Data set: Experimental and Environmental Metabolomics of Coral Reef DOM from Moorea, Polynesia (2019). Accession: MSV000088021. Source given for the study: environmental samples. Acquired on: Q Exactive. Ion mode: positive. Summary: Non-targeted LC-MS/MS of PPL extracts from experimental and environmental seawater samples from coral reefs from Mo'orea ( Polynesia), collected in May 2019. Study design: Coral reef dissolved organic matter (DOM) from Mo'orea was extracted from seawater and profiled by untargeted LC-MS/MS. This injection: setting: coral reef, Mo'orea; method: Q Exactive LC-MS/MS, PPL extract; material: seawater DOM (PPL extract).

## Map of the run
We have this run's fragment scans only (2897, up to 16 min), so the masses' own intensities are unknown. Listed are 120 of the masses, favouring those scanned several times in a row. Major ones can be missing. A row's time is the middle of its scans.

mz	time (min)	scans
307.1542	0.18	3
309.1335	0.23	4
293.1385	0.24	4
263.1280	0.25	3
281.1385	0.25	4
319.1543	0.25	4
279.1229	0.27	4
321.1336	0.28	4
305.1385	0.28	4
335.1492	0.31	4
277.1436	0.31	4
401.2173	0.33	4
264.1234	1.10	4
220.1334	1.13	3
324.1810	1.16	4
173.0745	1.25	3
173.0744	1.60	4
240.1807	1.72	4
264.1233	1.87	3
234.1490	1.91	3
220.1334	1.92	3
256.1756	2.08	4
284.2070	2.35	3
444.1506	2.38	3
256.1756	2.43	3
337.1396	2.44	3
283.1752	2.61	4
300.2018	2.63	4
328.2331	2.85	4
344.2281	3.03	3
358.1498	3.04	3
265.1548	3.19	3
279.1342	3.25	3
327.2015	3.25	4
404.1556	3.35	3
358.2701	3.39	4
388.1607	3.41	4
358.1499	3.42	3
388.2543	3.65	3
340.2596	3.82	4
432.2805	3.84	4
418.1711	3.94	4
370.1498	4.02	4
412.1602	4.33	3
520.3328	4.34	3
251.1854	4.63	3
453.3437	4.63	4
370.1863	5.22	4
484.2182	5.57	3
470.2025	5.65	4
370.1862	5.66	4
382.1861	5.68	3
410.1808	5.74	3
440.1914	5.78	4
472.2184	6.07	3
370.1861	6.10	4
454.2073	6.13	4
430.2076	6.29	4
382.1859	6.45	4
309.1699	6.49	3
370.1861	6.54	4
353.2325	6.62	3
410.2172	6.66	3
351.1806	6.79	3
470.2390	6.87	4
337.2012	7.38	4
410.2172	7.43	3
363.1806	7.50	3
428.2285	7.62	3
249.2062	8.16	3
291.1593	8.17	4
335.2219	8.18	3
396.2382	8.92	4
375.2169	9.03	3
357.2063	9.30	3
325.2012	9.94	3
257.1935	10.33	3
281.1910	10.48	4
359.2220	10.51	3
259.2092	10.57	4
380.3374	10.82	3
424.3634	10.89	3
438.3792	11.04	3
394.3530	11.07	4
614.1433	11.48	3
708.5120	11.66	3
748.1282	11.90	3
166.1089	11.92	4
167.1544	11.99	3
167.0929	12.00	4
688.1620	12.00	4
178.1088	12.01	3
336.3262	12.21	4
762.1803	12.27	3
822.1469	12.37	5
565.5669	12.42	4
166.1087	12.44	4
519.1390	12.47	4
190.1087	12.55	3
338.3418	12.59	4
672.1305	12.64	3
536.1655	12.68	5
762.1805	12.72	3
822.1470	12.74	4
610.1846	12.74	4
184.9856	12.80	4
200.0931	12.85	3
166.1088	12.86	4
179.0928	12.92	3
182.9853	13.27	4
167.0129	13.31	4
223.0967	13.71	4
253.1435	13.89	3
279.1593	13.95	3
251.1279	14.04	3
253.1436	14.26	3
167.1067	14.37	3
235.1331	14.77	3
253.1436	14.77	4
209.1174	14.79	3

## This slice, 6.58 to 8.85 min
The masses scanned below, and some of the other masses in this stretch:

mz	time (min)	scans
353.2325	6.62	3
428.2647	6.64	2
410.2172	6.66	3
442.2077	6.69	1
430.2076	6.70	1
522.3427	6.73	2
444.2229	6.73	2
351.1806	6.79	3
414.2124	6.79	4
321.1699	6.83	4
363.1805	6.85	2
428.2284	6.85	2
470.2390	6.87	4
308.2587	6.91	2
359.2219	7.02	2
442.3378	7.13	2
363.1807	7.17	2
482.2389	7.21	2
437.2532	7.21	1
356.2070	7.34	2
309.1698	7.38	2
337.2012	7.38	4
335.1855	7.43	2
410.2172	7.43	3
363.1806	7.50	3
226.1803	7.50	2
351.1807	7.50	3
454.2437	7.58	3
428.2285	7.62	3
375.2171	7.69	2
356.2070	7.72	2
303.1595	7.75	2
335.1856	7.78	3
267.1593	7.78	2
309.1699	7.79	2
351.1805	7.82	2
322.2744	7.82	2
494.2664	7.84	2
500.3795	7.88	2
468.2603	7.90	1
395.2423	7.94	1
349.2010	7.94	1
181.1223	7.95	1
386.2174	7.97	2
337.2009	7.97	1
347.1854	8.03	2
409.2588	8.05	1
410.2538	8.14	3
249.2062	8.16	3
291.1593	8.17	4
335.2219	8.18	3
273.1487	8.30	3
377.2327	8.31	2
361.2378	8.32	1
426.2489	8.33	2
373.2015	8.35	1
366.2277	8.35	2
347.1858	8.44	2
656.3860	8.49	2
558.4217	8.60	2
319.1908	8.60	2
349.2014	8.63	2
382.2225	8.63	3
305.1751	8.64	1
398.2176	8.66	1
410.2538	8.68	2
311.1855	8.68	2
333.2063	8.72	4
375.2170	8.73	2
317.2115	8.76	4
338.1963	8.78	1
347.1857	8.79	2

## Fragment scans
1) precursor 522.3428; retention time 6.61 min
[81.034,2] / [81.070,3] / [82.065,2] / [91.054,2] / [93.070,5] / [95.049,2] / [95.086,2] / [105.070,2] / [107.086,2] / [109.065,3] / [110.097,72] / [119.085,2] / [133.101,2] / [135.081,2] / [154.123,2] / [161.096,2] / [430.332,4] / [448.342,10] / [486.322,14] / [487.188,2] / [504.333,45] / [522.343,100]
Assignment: Ion formula C29H48NO7+; adduct and structure open.
Annotated peaks:
81.070 C6H9+
93.070 C7H9+
109.065 C7H9O+
110.097 C7H12N+
430.332 C27H44NO3+
448.342 C27H46NO4+
486.322 C29H44NO5+
504.333 C29H46NO6+
522.343 C29H48NO7+ (precursor)

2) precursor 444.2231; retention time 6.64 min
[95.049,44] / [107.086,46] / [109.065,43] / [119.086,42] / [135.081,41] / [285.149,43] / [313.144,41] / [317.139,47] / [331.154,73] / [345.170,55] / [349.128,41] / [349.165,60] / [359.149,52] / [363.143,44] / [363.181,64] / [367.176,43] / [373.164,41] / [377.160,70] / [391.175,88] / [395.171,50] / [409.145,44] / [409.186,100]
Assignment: Likely formula C21H30O9 ([M+NH4]+, ion C21H34NO9+).
Annotated peaks:
95.049 C6H7O+
107.086 C8H11+
109.065 C7H9O+
119.086 C9H11+
135.081 C9H11O+
285.149 C18H21O3+
313.144 C19H21O4+
317.139 C18H21O5+
331.154 C19H23O5+
345.170 C20H25O5+
349.128 C18H21O7+
349.165 C19H25O6+
359.149 C20H23O6+
363.143 C19H23O7+
363.181 C20H27O6+
367.176 C19H27O7+
373.164 C21H25O6+
377.160 C20H25O7+
391.175 C21H27O7+
395.171 C20H27O8+
409.186 C21H29O8+

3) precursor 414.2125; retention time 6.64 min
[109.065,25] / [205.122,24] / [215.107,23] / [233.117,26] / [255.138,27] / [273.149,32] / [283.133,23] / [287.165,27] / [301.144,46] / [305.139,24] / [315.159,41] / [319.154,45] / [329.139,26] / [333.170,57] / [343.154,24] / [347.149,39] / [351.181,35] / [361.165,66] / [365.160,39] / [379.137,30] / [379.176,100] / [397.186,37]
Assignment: Likely formula C20H28O8 ([M+NH4]+, ion C20H32NO8+).
Annotated peaks:
109.065 C7H9O+
205.122 C13H17O2+
215.107 C14H15O2+
233.117 C14H17O3+
255.138 C17H19O2+
273.149 C17H21O3+
283.133 C18H19O3+
287.165 C18H23O3+
301.144 C18H21O4+
305.139 C17H21O5+
315.159 C19H23O4+
319.154 C18H23O5+
329.139 C19H21O5+
333.170 C19H25O5+
343.154 C20H23O5+
347.149 C19H23O6+
351.181 C19H27O6+
361.165 C20H25O6+
365.160 C19H25O7+
379.176 C20H27O7+
397.186 C20H29O8+

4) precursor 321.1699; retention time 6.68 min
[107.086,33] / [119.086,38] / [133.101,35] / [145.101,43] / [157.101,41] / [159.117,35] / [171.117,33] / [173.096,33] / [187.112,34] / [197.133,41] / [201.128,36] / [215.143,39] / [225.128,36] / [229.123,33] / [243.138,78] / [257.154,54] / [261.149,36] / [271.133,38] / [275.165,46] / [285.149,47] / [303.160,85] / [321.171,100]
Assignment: Ion formula C18H25O5+; adduct and structure open.
Annotated peaks:
107.086 C8H11+
119.086 C9H11+
133.101 C10H13+
157.101 C12H13+
159.117 C12H15+
171.117 C13H15+
173.096 C12H13O+
187.112 C13H15O+
197.133 C15H17+
201.128 C14H17O+
215.143 C15H19O+
225.128 C16H17O+
229.123 C15H17O2+
243.138 C16H19O2+
257.154 C17H21O2+
261.149 C16H21O3+
271.133 C17H19O3+
275.165 C17H23O3+
285.149 C18H21O3+
303.160 C18H23O4+
321.171 C18H25O5+ (precursor)

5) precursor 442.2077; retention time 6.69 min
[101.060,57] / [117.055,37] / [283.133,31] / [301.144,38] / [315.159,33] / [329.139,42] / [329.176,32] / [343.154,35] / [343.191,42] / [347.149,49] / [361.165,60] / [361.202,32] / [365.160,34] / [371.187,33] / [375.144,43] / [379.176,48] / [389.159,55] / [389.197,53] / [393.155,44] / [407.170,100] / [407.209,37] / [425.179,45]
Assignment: Likely formula C21H28O9 ([M+NH4]+, ion C21H32NO9+).
Annotated peaks:
101.060 C5H9O2+
117.055 C5H9O3+
283.133 C18H19O3+
301.144 C18H21O4+
315.159 C19H23O4+
329.139 C19H21O5+
329.176 C20H25O4+
343.154 C20H23O5+
347.149 C19H23O6+
361.165 C20H25O6+
365.160 C19H25O7+
375.144 C20H23O7+
379.176 C20H27O7+
389.159 C21H25O7+
393.155 C20H25O8+
407.170 C21H27O8+

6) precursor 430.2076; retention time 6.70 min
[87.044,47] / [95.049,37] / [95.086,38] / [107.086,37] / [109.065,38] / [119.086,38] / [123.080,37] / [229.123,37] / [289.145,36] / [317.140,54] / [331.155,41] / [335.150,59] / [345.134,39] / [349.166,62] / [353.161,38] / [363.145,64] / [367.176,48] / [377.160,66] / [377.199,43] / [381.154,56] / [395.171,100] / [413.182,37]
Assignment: Likely formula C20H28O9 ([M+NH4]+, ion C20H32NO9+).
Annotated peaks:
87.044 C4H7O2+
95.049 C6H7O+
95.086 C7H11+
107.086 C8H11+
109.065 C7H9O+
119.086 C9H11+
123.080 C8H11O+
229.123 C15H17O2+
289.145 C17H21O4+
317.140 C18H21O5+
331.155 C19H23O5+
335.150 C18H23O6+
345.134 C19H21O6+
349.166 C19H25O6+
353.161 C18H25O7+
363.145 C19H23O7+
367.176 C19H27O7+
377.160 C20H25O7+
381.154 C19H25O8+
395.171 C20H27O8+
413.182 C20H29O9+

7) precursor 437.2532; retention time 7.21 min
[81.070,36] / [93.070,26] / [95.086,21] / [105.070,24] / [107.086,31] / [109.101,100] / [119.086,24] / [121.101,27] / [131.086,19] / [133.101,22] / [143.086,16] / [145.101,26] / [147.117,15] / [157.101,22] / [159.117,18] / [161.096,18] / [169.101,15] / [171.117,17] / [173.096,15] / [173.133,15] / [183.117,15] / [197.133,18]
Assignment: Likely formula C24H36O7 ([M+H]+, ion C24H37O7+).
Annotated peaks:
81.070 C6H9+
93.070 C7H9+
95.086 C7H11+
105.070 C8H9+
107.086 C8H11+
109.101 C8H13+
119.086 C9H11+
121.101 C9H13+
131.086 C10H11+
133.101 C10H13+
143.086 C11H11+
147.117 C11H15+
157.101 C12H13+
159.117 C12H15+
161.096 C11H13O+
169.101 C13H13+
171.117 C13H15+
173.096 C12H13O+
173.133 C13H17+
183.117 C14H15+
197.133 C15H17+

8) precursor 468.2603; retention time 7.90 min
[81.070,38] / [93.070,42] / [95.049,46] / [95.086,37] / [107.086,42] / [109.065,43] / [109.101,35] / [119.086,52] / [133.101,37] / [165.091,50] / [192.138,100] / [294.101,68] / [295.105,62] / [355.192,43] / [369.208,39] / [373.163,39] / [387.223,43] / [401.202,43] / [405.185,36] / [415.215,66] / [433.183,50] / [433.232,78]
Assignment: Ion formula C24H38NO8+; adduct and structure open.
Annotated peaks:
81.070 C6H9+
93.070 C7H9+
95.049 C6H7O+
95.086 C7H11+
107.086 C8H11+
109.065 C7H9O+
109.101 C8H13+
119.086 C9H11+
133.101 C10H13+
165.091 C10H13O2+
192.138 C12H18NO+
295.105 C14H17NO6+•

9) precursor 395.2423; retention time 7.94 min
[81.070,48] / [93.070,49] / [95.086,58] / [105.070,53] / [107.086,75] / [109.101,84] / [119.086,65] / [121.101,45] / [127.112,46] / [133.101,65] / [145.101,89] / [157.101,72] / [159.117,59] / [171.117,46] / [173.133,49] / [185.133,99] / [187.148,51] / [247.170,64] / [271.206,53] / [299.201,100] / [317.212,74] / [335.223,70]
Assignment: Likely formula C22H34O6 ([M+H]+, ion C22H35O6+).
Annotated peaks:
81.070 C6H9+
93.070 C7H9+
95.086 C7H11+
105.070 C8H9+
107.086 C8H11+
109.101 C8H13+
119.086 C9H11+
121.101 C9H13+
127.112 C8H15O+
133.101 C10H13+
157.101 C12H13+
159.117 C12H15+
171.117 C13H15+
173.133 C13H17+
185.133 C14H17+
187.148 C14H19+
247.170 C16H23O2+
271.206 C19H27O+
299.201 C20H27O2+
317.212 C20H29O3+
335.223 C20H31O4+

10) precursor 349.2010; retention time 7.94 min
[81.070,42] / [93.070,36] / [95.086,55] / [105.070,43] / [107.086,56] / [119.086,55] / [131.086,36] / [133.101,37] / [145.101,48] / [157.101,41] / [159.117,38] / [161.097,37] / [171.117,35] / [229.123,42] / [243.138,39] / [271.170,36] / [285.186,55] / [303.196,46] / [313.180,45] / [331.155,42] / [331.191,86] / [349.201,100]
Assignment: Ion formula C20H29O5+; adduct and structure open.
Annotated peaks:
81.070 C6H9+
93.070 C7H9+
95.086 C7H11+
105.070 C8H9+
107.086 C8H11+
119.086 C9H11+
131.086 C10H11+
133.101 C10H13+
157.101 C12H13+
159.117 C12H15+
161.097 C11H13O+
171.117 C13H15+
229.123 C15H17O2+
243.138 C16H19O2+
271.170 C18H23O2+
285.186 C19H25O2+
303.196 C19H27O3+
313.180 C20H25O3+
331.191 C20H27O4+
349.201 C20H29O5+ (precursor)

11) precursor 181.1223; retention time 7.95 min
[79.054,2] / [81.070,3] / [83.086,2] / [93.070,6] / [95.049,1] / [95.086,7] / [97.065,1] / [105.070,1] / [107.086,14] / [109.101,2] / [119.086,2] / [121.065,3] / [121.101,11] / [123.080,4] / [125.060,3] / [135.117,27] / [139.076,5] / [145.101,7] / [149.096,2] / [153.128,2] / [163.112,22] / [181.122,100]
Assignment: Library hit: Dihydroactinidiolide; C11H16O2; [M+H]+; CC1(C)CCCC2(C)OC(=O)C=C12. Regioisomers cannot be ruled out by MS2.
Annotated peaks:
79.054 C6H7+
81.070 C6H9+
83.086 C6H11+
93.070 C7H9+
95.086 C7H11+
97.065 C6H9O+
105.070 C8H9+
107.086 C8H11+
109.101 C8H13+
119.086 C9H11+
121.065 C8H9O+
121.101 C9H13+
123.080 C8H11O+
125.060 C7H9O2+
135.117 C10H15+
139.076 C8H11O2+
153.128 C10H17O+
163.112 C11H15O+
181.122 C11H17O2+ (precursor)

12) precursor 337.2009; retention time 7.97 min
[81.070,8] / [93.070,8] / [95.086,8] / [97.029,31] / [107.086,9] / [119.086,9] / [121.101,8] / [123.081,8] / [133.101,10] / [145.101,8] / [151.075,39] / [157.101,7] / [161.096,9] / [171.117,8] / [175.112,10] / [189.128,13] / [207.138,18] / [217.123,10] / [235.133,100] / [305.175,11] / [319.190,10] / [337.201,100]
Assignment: Ion formula C19H29O5+; adduct and structure open.
Annotated peaks:
81.070 C6H9+
93.070 C7H9+
95.086 C7H11+
97.029 C5H5O2+
107.086 C8H11+
119.086 C9H11+
121.101 C9H13+
123.081 C8H11O+
133.101 C10H13+
151.075 C9H11O2+
157.101 C12H13+
161.096 C11H13O+
171.117 C13H15+
175.112 C12H15O+
189.128 C13H17O+
207.138 C13H19O2+
217.123 C14H17O2+
235.133 C14H19O3+
305.175 C18H25O4+
319.190 C19H27O4+
337.201 C19H29O5+ (precursor)

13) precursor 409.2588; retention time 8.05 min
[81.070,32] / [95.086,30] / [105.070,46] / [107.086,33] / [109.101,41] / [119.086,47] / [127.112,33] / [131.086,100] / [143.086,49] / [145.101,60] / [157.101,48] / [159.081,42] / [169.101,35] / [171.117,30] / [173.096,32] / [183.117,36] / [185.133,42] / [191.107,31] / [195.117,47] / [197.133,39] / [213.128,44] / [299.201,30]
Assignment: Ion formula C23H37O6+; adduct and structure open.
Annotated peaks:
81.070 C6H9+
95.086 C7H11+
105.070 C8H9+
107.086 C8H11+
109.101 C8H13+
119.086 C9H11+
127.112 C8H15O+
131.086 C10H11+
143.086 C11H11+
157.101 C12H13+
159.081 C11H11O+
169.101 C13H13+
171.117 C13H15+
173.096 C12H13O+
183.117 C14H15+
185.133 C14H17+
191.107 C12H15O2+
195.117 C15H15+
197.133 C15H17+
213.128 C15H17O+
299.201 C20H27O2+

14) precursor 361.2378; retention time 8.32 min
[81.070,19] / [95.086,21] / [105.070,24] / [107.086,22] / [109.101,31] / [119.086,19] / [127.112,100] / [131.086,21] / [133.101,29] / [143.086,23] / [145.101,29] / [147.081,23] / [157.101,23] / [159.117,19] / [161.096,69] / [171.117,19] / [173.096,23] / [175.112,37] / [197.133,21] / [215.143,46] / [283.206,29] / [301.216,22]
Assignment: Ion formula C22H33O4+; adduct and structure open.
Annotated peaks:
81.070 C6H9+
95.086 C7H11+
105.070 C8H9+
107.086 C8H11+
109.101 C8H13+
119.086 C9H11+
127.112 C8H15O+
131.086 C10H11+
133.101 C10H13+
143.086 C11H11+
147.081 C10H11O+
157.101 C12H13+
159.117 C12H15+
161.096 C11H13O+
171.117 C13H15+
173.096 C12H13O+
175.112 C12H15O+
197.133 C15H17+
215.143 C15H19O+
283.206 C20H27O+
301.216 C20H29O2+

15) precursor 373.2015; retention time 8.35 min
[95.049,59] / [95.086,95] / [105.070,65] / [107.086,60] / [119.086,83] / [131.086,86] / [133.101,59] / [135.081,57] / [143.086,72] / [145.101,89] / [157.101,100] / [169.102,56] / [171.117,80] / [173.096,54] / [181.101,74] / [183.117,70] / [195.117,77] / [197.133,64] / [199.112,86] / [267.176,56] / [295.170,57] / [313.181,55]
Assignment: Ion formula C22H29O5+; adduct and structure open.
Annotated peaks:
95.049 C6H7O+
95.086 C7H11+
105.070 C8H9+
107.086 C8H11+
119.086 C9H11+
131.086 C10H11+
133.101 C10H13+
135.081 C9H11O+
143.086 C11H11+
157.101 C12H13+
169.102 C13H13+
171.117 C13H15+
173.096 C12H13O+
181.101 C14H13+
183.117 C14H15+
195.117 C15H15+
197.133 C15H17+
199.112 C14H15O+
267.176 C19H23O+
295.170 C20H23O2+

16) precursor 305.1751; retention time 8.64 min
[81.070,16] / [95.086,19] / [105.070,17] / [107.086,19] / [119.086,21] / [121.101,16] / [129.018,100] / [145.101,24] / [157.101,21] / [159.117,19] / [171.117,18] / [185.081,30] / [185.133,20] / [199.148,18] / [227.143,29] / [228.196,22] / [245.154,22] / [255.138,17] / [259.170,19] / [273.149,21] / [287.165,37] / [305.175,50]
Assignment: Ion formula C18H25O4+; adduct and structure open.
Annotated peaks:
81.070 C6H9+
95.086 C7H11+
105.070 C8H9+
107.086 C8H11+
119.086 C9H11+
121.101 C9H13+
129.018 C5H5O4+
157.101 C12H13+
159.117 C12H15+
171.117 C13H15+
185.081 C9H13O4+
185.133 C14H17+
199.148 C15H19+
227.143 C16H19O+
245.154 C16H21O2+
255.138 C17H19O2+
259.170 C17H23O2+
273.149 C17H21O3+
287.165 C18H23O3+
305.175 C18H25O4+ (precursor)

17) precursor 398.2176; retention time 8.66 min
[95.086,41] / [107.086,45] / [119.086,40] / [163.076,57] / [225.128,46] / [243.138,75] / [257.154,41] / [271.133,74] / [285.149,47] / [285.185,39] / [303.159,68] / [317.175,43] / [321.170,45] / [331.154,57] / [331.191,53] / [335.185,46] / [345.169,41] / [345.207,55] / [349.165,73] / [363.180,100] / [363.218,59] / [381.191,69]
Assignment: Likely formula C20H28O7 ([M+NH4]+, ion C20H32NO7+).
Annotated peaks:
95.086 C7H11+
107.086 C8H11+
119.086 C9H11+
163.076 C10H11O2+
257.154 C17H21O2+
271.133 C17H19O3+
285.149 C18H21O3+
285.185 C19H25O2+
303.159 C18H23O4+
317.175 C19H25O4+
321.170 C18H25O5+
331.154 C19H23O5+
335.185 C19H27O5+
345.169 C20H25O5+
349.165 C19H25O6+
363.180 C20H27O6+
381.191 C20H29O7+

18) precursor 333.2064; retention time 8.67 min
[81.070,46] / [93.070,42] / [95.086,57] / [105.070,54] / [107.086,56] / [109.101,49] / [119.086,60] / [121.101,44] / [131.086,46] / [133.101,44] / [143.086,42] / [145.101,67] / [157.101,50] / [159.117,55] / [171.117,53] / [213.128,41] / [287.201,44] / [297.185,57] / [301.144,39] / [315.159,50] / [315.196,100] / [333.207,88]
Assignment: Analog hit: 3,8,12,16-tetramethyl-7,18-dioxatricyclo[13.3.0.06,8]octadeca-2,11,15-trien-17-one | CC1=CCCC2(C)OC2CCC(C)=CC2OC(=O)C(C)=C2CC1 | [M+H]+ | delta +15.9949 | +O. So [M+H]+ of C20H28O4. The link is tentative.
Annotated peaks:
81.070 C6H9+
93.070 C7H9+
95.086 C7H11+
105.070 C8H9+
107.086 C8H11+
109.101 C8H13+
119.086 C9H11+
121.101 C9H13+
131.086 C10H11+
133.101 C10H13+
157.101 C12H13+
159.117 C12H15+
171.117 C13H15+
213.128 C15H17O+
287.201 C19H27O2+
297.185 C20H25O2+
315.196 C20H27O3+
333.207 C20H29O4+ (precursor)

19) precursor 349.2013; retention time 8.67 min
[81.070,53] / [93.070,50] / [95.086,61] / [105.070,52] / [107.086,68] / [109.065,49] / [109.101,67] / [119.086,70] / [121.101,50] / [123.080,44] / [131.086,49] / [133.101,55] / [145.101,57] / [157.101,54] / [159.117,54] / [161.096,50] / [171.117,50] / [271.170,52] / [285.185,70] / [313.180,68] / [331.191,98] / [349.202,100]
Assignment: Ion formula C20H29O5+; adduct and structure open.
Annotated peaks:
81.070 C6H9+
93.070 C7H9+
95.086 C7H11+
105.070 C8H9+
107.086 C8H11+
109.065 C7H9O+
109.101 C8H13+
119.086 C9H11+
121.101 C9H13+
123.080 C8H11O+
131.086 C10H11+
133.101 C10H13+
157.101 C12H13+
159.117 C12H15+
161.096 C11H13O+
171.117 C13H15+
271.170 C18H23O2+
285.185 C19H25O2+
313.180 C20H25O3+
331.191 C20H27O4+
349.202 C20H29O5+ (precursor)

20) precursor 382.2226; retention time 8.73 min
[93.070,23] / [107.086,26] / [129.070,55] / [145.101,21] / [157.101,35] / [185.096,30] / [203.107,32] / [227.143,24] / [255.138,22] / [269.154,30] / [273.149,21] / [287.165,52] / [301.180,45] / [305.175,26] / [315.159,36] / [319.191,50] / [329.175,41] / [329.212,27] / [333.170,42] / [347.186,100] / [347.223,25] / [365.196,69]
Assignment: Likely formula C20H28O6 ([M+NH4]+, ion C20H32NO6+).
Annotated peaks:
93.070 C7H9+
107.086 C8H11+
129.070 C10H9+
157.101 C12H13+
185.096 C13H13O+
203.107 C13H15O2+
255.138 C17H19O2+
269.154 C18H21O2+
273.149 C17H21O3+
287.165 C18H23O3+
301.180 C19H25O3+
305.175 C18H25O4+
315.159 C19H23O4+
319.191 C19H27O4+
329.175 C20H25O4+
333.170 C19H25O5+
347.186 C20H27O5+
365.196 C20H29O6+

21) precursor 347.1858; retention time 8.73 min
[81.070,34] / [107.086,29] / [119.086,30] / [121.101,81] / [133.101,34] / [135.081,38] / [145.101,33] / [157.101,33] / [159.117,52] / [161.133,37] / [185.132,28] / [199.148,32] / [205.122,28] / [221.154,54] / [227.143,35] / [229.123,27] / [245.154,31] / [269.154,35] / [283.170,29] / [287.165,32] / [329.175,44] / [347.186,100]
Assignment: Ion formula C20H27O5+; adduct and structure open.
Annotated peaks:
81.070 C6H9+
107.086 C8H11+
119.086 C9H11+
121.101 C9H13+
133.101 C10H13+
135.081 C9H11O+
157.101 C12H13+
159.117 C12H15+
161.133 C12H17+
185.132 C14H17+
199.148 C15H19+
205.122 C13H17O2+
221.154 C14H21O2+
227.143 C16H19O+
229.123 C15H17O2+
245.154 C16H21O2+
269.154 C18H21O2+
283.170 C19H23O2+
287.165 C18H23O3+
329.175 C20H25O4+
347.186 C20H27O5+ (precursor)

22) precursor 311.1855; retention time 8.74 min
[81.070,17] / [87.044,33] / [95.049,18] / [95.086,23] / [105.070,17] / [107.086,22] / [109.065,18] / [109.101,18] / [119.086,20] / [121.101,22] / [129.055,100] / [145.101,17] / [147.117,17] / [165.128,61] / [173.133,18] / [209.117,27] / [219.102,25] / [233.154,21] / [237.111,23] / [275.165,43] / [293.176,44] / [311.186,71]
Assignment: Ion formula C17H27O5+; adduct and structure open.
Annotated peaks:
81.070 C6H9+
87.044 C4H7O2+
95.049 C6H7O+
95.086 C7H11+
105.070 C8H9+
107.086 C8H11+
109.065 C7H9O+
109.101 C8H13+
119.086 C9H11+
121.101 C9H13+
129.055 C6H9O3+
147.117 C11H15+
165.128 C11H17O+
173.133 C13H17+
209.117 C12H17O3+
233.154 C15H21O2+
275.165 C17H23O3+
293.176 C17H25O4+
311.186 C17H27O5+ (precursor)

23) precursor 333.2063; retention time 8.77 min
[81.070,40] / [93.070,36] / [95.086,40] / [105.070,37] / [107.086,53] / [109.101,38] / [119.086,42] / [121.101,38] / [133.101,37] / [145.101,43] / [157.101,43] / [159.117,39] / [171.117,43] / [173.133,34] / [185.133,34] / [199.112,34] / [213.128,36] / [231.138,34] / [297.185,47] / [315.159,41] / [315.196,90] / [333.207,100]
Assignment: Ion formula C20H29O4+; adduct and structure open.
Annotated peaks:
81.070 C6H9+
93.070 C7H9+
95.086 C7H11+
105.070 C8H9+
107.086 C8H11+
109.101 C8H13+
119.086 C9H11+
121.101 C9H13+
133.101 C10H13+
157.101 C12H13+
159.117 C12H15+
171.117 C13H15+
173.133 C13H17+
185.133 C14H17+
199.112 C14H15O+
213.128 C15H17O+
231.138 C15H19O2+
297.185 C20H25O2+
315.196 C20H27O3+
333.207 C20H29O4+ (precursor)

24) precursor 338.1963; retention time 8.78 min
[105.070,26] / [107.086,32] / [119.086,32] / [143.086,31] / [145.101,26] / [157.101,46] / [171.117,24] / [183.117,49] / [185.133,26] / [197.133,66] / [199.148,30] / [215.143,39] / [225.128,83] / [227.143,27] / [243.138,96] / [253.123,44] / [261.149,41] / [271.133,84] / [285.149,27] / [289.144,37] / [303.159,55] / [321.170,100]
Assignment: Likely formula C18H24O5 ([M+NH4]+, ion C18H28NO5+).
Annotated peaks:
105.070 C8H9+
107.086 C8H11+
119.086 C9H11+
143.086 C11H11+
157.101 C12H13+
171.117 C13H15+
183.117 C14H15+
185.133 C14H17+
197.133 C15H17+
199.148 C15H19+
215.143 C15H19O+
225.128 C16H17O+
227.143 C16H19O+
243.138 C16H19O2+
253.123 C17H17O2+
261.149 C16H21O3+
271.133 C17H19O3+
285.149 C18H21O3+
289.144 C17H21O4+
303.159 C18H23O4+
321.170 C18H25O5+

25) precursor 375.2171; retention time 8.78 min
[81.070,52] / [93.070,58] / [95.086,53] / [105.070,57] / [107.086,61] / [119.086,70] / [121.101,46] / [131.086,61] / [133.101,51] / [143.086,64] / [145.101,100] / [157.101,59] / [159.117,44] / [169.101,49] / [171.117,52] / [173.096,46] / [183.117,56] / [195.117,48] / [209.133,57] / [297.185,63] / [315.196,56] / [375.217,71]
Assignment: Ion formula C22H31O5+; adduct and structure open.
Annotated peaks:
81.070 C6H9+
93.070 C7H9+
95.086 C7H11+
105.070 C8H9+
107.086 C8H11+
119.086 C9H11+
121.101 C9H13+
131.086 C10H11+
133.101 C10H13+
143.086 C11H11+
157.101 C12H13+
159.117 C12H15+
169.101 C13H13+
171.117 C13H15+
173.096 C12H13O+
183.117 C14H15+
195.117 C15H15+
209.133 C16H17+
297.185 C20H25O2+
315.196 C20H27O3+
375.217 C22H31O5+ (precursor)

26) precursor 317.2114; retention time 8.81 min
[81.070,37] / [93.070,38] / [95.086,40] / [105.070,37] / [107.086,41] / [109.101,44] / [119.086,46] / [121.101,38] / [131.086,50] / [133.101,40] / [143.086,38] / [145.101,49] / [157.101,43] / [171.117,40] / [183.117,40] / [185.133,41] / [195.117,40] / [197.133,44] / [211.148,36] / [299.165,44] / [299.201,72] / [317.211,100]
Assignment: Ion formula C20H29O3+; adduct and structure open.
Annotated peaks:
81.070 C6H9+
93.070 C7H9+
95.086 C7H11+
105.070 C8H9+
107.086 C8H11+
109.101 C8H13+
119.086 C9H11+
121.101 C9H13+
131.086 C10H11+
133.101 C10H13+
143.086 C11H11+
157.101 C12H13+
171.117 C13H15+
183.117 C14H15+
185.133 C14H17+
197.133 C15H17+
211.148 C16H19+
299.201 C20H27O2+
317.211 C20H29O3+ (precursor)

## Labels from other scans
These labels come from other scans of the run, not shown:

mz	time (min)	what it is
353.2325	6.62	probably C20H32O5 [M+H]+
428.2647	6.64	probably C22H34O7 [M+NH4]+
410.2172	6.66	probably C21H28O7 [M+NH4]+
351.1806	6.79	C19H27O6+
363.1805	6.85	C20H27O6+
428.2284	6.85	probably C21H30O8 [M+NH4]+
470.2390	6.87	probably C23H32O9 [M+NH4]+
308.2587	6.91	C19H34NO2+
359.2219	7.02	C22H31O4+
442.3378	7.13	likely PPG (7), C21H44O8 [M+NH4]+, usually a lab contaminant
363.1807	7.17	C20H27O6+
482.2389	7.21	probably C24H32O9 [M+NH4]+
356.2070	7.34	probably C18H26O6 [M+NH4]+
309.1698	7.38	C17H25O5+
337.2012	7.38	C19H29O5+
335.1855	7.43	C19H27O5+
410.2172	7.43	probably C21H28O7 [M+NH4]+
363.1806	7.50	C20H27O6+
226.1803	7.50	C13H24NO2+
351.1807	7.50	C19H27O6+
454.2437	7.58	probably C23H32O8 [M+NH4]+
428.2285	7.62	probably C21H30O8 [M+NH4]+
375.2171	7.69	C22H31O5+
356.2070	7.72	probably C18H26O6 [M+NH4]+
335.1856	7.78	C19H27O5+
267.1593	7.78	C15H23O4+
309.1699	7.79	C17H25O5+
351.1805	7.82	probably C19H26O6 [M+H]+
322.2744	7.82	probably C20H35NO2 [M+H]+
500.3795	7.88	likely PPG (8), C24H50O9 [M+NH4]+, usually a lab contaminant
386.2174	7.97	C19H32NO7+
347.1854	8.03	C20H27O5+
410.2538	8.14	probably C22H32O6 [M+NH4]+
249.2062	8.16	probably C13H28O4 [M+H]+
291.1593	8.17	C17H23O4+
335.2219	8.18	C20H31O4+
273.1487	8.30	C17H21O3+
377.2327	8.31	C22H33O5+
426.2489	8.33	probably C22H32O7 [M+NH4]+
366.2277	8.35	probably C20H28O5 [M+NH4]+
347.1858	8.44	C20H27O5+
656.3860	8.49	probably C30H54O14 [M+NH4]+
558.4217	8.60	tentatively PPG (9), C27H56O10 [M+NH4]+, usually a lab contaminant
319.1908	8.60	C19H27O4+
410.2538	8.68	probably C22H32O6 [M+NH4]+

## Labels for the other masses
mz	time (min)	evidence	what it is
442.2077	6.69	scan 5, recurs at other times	probably C21H28O9 [M+NH4]+ (perhaps background, or a peak's tail)
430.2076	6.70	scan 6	probably C20H28O9 [M+NH4]+
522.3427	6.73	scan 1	C29H48NO7+
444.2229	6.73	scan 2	probably C21H30O9 [M+NH4]+
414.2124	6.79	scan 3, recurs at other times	probably C20H28O8 [M+NH4]+ (perhaps background, or a peak's tail)
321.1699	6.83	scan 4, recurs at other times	C18H25O5+ (perhaps background, or a peak's tail)
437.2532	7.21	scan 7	probably C24H36O7 [M+H]+
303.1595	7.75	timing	probably [M+H-2H2O]+ of the molecule that gives 356.2070 (C18H26O6)
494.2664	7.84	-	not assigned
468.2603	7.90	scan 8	C24H38NO8+
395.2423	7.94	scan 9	probably C22H34O6 [M+H]+
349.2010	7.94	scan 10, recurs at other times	C20H29O5+ (perhaps background, or a peak's tail)
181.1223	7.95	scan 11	putatively Dihydroactinidiolide, C11H16O2 [M+H]+
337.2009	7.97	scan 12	C19H29O5+
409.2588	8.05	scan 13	C23H37O6+
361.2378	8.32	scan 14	C22H33O4+
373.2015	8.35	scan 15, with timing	probably [M+H-2H2O]+ of the molecule that gives 426.2489 (C22H32O7)
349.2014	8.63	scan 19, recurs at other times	C20H29O5+ (perhaps background, or a peak's tail)
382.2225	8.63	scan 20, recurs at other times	probably C20H28O6 [M+NH4]+ (perhaps background, or a peak's tail)
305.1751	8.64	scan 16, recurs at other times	C18H25O4+ (perhaps background, or a peak's tail)
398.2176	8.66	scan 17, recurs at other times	probably C20H28O7 [M+NH4]+ (perhaps background, or a peak's tail)
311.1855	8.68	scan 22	C17H27O5+
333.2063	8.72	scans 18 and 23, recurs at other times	probably C20H28O4 [M+H]+ (perhaps background, or a peak's tail)
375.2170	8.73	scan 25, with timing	probably [M+H-H2O]+ of the molecule that gives 410.2538 (C22H32O6)
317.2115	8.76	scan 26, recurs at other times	C20H29O3+ (perhaps background, or a peak's tail)
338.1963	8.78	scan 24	probably C18H24O5 [M+NH4]+
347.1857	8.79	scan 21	C20H27O5+

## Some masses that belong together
- At 7.72 min, 2 masses probably come from one molecule, C18H26O6: 356.2070 [M+NH4]+ and 303.1595 [M+H-2H2O]+.
- At 8.33 min, 2 masses probably come from one molecule, C22H32O7: 426.2489 [M+NH4]+ and 373.2015 [M+H-2H2O]+.
- At 8.68 min, 2 masses probably come from one molecule, C22H32O6: 410.2538 [M+NH4]+ and 375.2170 [M+H-H2O]+.